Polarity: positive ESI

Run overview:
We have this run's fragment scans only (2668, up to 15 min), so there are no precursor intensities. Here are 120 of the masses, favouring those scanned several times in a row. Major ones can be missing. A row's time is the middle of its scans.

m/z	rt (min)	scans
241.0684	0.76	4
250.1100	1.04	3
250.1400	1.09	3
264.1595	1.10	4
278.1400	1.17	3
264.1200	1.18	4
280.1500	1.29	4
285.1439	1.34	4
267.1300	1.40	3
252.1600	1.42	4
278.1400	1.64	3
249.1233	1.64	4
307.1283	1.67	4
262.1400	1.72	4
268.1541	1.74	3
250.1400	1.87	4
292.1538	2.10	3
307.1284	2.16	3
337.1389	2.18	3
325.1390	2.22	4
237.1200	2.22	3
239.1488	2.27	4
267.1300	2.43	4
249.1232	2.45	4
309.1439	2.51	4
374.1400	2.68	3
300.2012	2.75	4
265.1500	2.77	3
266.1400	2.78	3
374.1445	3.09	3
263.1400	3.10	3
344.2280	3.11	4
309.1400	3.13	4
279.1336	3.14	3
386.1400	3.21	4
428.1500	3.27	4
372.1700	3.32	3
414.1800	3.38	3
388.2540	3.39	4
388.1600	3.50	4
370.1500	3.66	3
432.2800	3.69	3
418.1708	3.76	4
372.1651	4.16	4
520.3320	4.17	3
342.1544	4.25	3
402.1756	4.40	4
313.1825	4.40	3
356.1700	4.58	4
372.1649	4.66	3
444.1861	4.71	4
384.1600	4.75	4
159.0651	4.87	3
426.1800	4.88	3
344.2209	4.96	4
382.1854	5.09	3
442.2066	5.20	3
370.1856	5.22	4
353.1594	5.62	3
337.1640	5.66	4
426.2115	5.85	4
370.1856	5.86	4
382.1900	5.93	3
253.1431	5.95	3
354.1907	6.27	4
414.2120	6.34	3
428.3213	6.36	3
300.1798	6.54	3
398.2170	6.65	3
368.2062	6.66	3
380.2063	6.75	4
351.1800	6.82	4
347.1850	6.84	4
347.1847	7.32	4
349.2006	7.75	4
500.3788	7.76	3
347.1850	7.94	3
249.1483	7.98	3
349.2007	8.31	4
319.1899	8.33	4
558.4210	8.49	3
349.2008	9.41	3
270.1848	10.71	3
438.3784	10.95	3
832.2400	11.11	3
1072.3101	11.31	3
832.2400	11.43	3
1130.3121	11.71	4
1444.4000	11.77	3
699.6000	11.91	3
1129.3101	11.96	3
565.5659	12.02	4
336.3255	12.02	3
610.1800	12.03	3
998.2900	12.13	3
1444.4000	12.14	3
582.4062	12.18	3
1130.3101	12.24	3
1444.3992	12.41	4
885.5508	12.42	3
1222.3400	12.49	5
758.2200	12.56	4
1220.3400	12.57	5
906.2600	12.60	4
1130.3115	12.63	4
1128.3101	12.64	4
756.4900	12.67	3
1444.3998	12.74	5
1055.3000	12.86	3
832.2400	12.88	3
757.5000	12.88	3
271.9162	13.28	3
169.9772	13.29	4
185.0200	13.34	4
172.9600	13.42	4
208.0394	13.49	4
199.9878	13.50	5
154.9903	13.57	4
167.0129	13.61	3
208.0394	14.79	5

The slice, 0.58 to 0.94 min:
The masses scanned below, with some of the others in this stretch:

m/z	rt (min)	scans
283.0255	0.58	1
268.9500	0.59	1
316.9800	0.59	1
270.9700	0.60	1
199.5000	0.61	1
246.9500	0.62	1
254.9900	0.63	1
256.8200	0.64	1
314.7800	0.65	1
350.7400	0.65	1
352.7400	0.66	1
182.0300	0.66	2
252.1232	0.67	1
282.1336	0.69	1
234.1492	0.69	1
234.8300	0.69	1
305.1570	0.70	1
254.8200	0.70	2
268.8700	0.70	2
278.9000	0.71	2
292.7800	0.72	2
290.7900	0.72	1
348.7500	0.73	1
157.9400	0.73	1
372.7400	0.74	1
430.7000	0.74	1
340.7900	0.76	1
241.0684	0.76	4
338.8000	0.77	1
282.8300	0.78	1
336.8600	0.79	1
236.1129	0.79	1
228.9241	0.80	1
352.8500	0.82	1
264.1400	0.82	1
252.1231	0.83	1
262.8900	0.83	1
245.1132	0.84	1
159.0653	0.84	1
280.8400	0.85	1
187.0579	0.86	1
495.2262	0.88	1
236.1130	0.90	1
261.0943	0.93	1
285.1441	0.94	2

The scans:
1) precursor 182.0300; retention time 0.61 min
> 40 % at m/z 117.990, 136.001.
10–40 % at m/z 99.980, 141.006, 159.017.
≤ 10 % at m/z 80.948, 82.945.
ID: Candidate ion formulas, none certain: C5H12NO2S2+ 0.31. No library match.

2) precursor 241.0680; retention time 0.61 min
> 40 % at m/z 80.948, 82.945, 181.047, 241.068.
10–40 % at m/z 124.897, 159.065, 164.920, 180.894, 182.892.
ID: Ion formula C9H14NaO6+; adduct and structure open. Some main peaks are unassigned, so the spectrum may be mixed.

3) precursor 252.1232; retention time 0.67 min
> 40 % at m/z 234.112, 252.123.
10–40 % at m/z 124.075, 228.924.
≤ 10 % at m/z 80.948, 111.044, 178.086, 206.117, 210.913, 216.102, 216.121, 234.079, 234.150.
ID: Ion formula probably C13H18NO4+. This scan alone may not settle the call.
Peaks: 111.044 C6H7O2+; 124.075 C7H10NO+; 178.086 C10H12NO2+ (loss of C3H6O2); 206.117 C12H16NO2+ (loss of CH2O2); 216.102 C13H14NO2+ (loss of 2 H2O); 234.112 C13H16NO3+ (loss of H2O); 252.123 C13H18NO4+ precursor

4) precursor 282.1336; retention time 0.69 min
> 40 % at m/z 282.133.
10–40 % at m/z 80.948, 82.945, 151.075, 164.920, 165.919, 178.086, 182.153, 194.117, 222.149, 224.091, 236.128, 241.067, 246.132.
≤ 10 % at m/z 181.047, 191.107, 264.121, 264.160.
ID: Likely formula C14H19NO5 ([M+H]+, ion C14H20NO5+).

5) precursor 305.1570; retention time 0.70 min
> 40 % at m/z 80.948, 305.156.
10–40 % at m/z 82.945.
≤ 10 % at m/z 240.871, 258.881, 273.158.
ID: Ion formula probably C12H26NaO7+. Another ion of the same compound would help confirm this.

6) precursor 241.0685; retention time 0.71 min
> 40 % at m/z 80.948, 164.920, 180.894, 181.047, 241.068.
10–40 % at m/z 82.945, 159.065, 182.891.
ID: [M+Na]+ of C9H14O6, probably triacetin, CC(=O)OCC(COC(C)=O)OC(C)=O.

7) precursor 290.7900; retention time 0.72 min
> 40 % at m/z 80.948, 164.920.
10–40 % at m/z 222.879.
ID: Reads as inorganic or metal-containing ion.

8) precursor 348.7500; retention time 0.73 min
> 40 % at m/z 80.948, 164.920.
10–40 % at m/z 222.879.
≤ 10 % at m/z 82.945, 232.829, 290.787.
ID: Reads as inorganic or metal-containing ion.

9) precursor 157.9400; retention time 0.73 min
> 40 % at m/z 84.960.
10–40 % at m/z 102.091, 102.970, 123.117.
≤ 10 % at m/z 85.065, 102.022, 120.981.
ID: No confident formula. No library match.

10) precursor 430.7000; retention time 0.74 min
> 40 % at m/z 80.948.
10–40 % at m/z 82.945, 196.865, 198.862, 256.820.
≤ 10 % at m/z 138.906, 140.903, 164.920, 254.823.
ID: Reads as inorganic or metal-containing ion.

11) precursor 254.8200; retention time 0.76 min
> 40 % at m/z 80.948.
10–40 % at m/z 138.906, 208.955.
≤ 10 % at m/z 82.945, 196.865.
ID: Reads as inorganic or metal-containing ion.

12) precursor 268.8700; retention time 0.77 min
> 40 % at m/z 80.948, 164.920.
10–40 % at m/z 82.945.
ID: Reads as inorganic or metal-containing ion.

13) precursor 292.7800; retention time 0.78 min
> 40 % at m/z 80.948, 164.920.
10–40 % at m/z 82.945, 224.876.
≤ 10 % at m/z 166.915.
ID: Reads as inorganic or metal-containing ion.

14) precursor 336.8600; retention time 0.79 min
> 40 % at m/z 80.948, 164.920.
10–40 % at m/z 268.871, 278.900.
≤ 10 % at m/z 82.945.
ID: Reads as inorganic or metal-containing ion.

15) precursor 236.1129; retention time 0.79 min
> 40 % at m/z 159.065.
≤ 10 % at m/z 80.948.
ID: [M+NH4]+ of C9H14O6, probably triacetin, CC(=O)OCC(COC(C)=O)OC(C)=O.
Candidates for C9H14O6 [M+NH4]+, with the chance of each: triacetin, CC(=O)OCC(COC(C)=O)OC(C)=O, p=80%; 1,1-diacetyloxypropan-2-yl acetate, CC(=O)OC(C)C(OC(C)=O)OC(C)=O, p=4%; other, p=16%
Peaks: 159.065 C7H11O4+ (loss of C2H7NO2)

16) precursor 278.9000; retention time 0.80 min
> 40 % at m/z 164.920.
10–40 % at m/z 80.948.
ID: Reads as inorganic or metal-containing ion.

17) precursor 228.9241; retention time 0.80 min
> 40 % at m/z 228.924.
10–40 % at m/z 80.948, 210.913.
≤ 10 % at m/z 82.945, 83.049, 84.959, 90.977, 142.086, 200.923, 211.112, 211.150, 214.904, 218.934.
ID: Reads as inorganic or metal-containing ion.

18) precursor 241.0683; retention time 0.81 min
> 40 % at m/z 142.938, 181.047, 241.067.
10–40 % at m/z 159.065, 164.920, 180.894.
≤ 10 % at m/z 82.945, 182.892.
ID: Ion formula C9H14NaO6+; adduct and structure open. This scan alone may not settle the call.

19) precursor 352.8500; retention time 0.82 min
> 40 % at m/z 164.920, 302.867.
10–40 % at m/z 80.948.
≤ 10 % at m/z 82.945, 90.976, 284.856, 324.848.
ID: Reads as inorganic or metal-containing ion.

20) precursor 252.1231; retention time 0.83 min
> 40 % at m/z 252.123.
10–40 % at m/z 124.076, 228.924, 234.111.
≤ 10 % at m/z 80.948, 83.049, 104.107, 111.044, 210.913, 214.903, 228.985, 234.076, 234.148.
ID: Ion formula probably C13H18NO4+.
Peaks: 83.049 C5H7O+; 104.107 C5H14NO+; 111.044 C6H7O2+; 124.076 C7H10NO+; 234.111 C13H16NO3+ (loss of H2O); 252.123 C13H18NO4+ precursor

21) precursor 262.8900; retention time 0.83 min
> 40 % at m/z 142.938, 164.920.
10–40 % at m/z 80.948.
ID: Reads as inorganic or metal-containing ion. This scan alone may not settle the call.

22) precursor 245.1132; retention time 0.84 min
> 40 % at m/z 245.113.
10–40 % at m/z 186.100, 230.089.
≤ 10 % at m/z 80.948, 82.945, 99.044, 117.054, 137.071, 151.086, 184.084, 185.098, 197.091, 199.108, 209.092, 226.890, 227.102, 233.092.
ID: [M+H]+ of C10H16N2O5, probably Palythine, COC1=C(NCC(=O)O)CC(O)(CO)CC1=N. Likely class: Carboxylic acids and derivatives.
Candidates for C10H16N2O5 [M+H]+, with the chance of each: Palythine, COC1=C(NCC(=O)O)CC(O)(CO)CC1=N, p=76%; other, p=24%
Peaks: 99.044 C5H7O2+; 117.054 C5H9O3+; 137.071 C7H9N2O+; 151.086 C8H11N2O+ (loss of C2H6O4); 197.091 C9H13N2O3+ (loss of CH4O2); 199.108 C9H15N2O3+ (loss of CH2O2); 209.092 C10H13N2O3+ (loss of 2 H2O); 227.102 C10H15N2O4+ (loss of H2O); 230.089 C9H14N2O5+•; 245.113 C10H17N2O5+ precursor

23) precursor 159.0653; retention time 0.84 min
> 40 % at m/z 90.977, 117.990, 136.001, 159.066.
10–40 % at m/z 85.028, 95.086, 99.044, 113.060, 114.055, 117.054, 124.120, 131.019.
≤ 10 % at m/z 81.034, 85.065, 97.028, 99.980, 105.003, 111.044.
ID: Ion formula C7H11O4+; adduct and structure open. This scan alone may not settle the call.

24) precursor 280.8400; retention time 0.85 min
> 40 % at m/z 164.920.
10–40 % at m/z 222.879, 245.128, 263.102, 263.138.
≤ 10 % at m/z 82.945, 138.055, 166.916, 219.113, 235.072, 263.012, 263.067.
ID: Reads as inorganic or metal-containing ion.

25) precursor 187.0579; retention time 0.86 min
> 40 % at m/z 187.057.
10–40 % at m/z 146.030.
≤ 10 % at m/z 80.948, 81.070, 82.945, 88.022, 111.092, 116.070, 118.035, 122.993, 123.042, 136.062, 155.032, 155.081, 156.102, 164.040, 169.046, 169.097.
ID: Ion formula probably C6H12NaO5+. This scan alone may not settle the call.

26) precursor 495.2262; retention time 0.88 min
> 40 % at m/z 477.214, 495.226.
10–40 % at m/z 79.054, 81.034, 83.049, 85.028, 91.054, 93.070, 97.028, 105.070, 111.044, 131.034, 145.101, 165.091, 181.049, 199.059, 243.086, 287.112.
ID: Candidate ion formulas, none certain: C22H41O8P2+ 0.79; C23H35N4O6S+ 0.11. If right, neutral C22H40O8P2, [M+H]+. If C22H41O8P2+: assigned product ions: 477.214 C22H39O7P2+, 199.059 C9H11O5+, 181.049 C9H9O4+, 165.091 C10H13O2+, 131.034 C5H7O4+, 111.044 C6H7O2+, 105.070 C8H9+, 97.028 C5H5O2+, 93.070 C7H9+, 91.054 C7H7+, 85.028 C4H5O2+, 83.049 C5H7O+, 81.034 C5H5O+, 79.054 C6H7+. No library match.

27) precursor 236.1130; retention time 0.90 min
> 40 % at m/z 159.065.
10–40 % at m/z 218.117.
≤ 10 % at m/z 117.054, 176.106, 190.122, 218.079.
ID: [M+NH4]+ of C9H14O6, probably triacetin, CC(=O)OCC(COC(C)=O)OC(C)=O.
Candidates for C9H14O6 [M+NH4]+, with the chance of each: triacetin, CC(=O)OCC(COC(C)=O)OC(C)=O, p=80%; 1,1-diacetyloxypropan-2-yl acetate, CC(=O)OC(C)C(OC(C)=O)OC(C)=O, p=4%; other, p=16%
Peaks: 117.054 C5H9O3+; 159.065 C7H11O4+ (loss of C2H7NO2)

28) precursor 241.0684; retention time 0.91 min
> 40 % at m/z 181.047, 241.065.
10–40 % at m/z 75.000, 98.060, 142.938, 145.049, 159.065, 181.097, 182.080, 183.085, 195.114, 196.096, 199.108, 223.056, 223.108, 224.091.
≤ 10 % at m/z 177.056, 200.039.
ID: Likely formula C9H14O6 ([M+Na]+, ion C9H14NaO6+).

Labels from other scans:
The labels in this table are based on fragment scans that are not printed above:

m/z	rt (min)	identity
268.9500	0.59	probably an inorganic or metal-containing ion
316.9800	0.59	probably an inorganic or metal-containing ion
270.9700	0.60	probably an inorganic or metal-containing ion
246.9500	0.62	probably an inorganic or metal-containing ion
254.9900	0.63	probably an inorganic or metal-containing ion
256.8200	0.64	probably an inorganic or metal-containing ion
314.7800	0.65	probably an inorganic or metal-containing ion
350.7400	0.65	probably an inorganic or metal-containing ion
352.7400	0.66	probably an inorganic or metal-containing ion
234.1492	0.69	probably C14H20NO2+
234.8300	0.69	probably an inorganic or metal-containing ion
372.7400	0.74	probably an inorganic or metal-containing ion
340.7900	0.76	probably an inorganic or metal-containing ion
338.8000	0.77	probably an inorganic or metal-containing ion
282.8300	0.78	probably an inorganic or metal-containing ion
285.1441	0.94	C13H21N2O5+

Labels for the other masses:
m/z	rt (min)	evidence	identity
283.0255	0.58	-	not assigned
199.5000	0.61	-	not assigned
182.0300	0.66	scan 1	not assigned
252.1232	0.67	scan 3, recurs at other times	tentatively C13H18NO4+ (perhaps background, or a peak's tail)
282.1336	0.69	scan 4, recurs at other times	probably C14H19NO5 [M+H]+ (perhaps background, or a peak's tail)
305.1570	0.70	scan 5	tentatively C12H26NaO7+
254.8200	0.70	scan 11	probably an inorganic or metal-containing ion
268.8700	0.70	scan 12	probably an inorganic or metal-containing ion
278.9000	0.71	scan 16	probably an inorganic or metal-containing ion
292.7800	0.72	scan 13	probably an inorganic or metal-containing ion
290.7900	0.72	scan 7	probably an inorganic or metal-containing ion
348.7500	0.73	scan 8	probably an inorganic or metal-containing ion
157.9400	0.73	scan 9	not assigned
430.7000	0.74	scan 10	probably an inorganic or metal-containing ion
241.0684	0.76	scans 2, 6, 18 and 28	likely triacetin, C9H14O6 [M+Na]+
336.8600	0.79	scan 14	probably an inorganic or metal-containing ion
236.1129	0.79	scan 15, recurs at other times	likely triacetin, C9H14O6 [M+NH4]+ (perhaps background, or a peak's tail)
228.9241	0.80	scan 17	probably an inorganic or metal-containing ion
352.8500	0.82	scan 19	probably an inorganic or metal-containing ion
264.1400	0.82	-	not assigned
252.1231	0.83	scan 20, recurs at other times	tentatively C13H18NO4+ (perhaps background, or a peak's tail)
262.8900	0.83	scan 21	probably an inorganic or metal-containing ion
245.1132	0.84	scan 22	likely Palythine, C10H16N2O5 [M+H]+
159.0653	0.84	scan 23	probably C7H11O4+
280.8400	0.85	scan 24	probably an inorganic or metal-containing ion
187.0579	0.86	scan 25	tentatively C6H12NaO5+
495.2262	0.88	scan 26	not assigned
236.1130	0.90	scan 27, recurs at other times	likely triacetin, C9H14O6 [M+NH4]+ (perhaps background, or a peak's tail)
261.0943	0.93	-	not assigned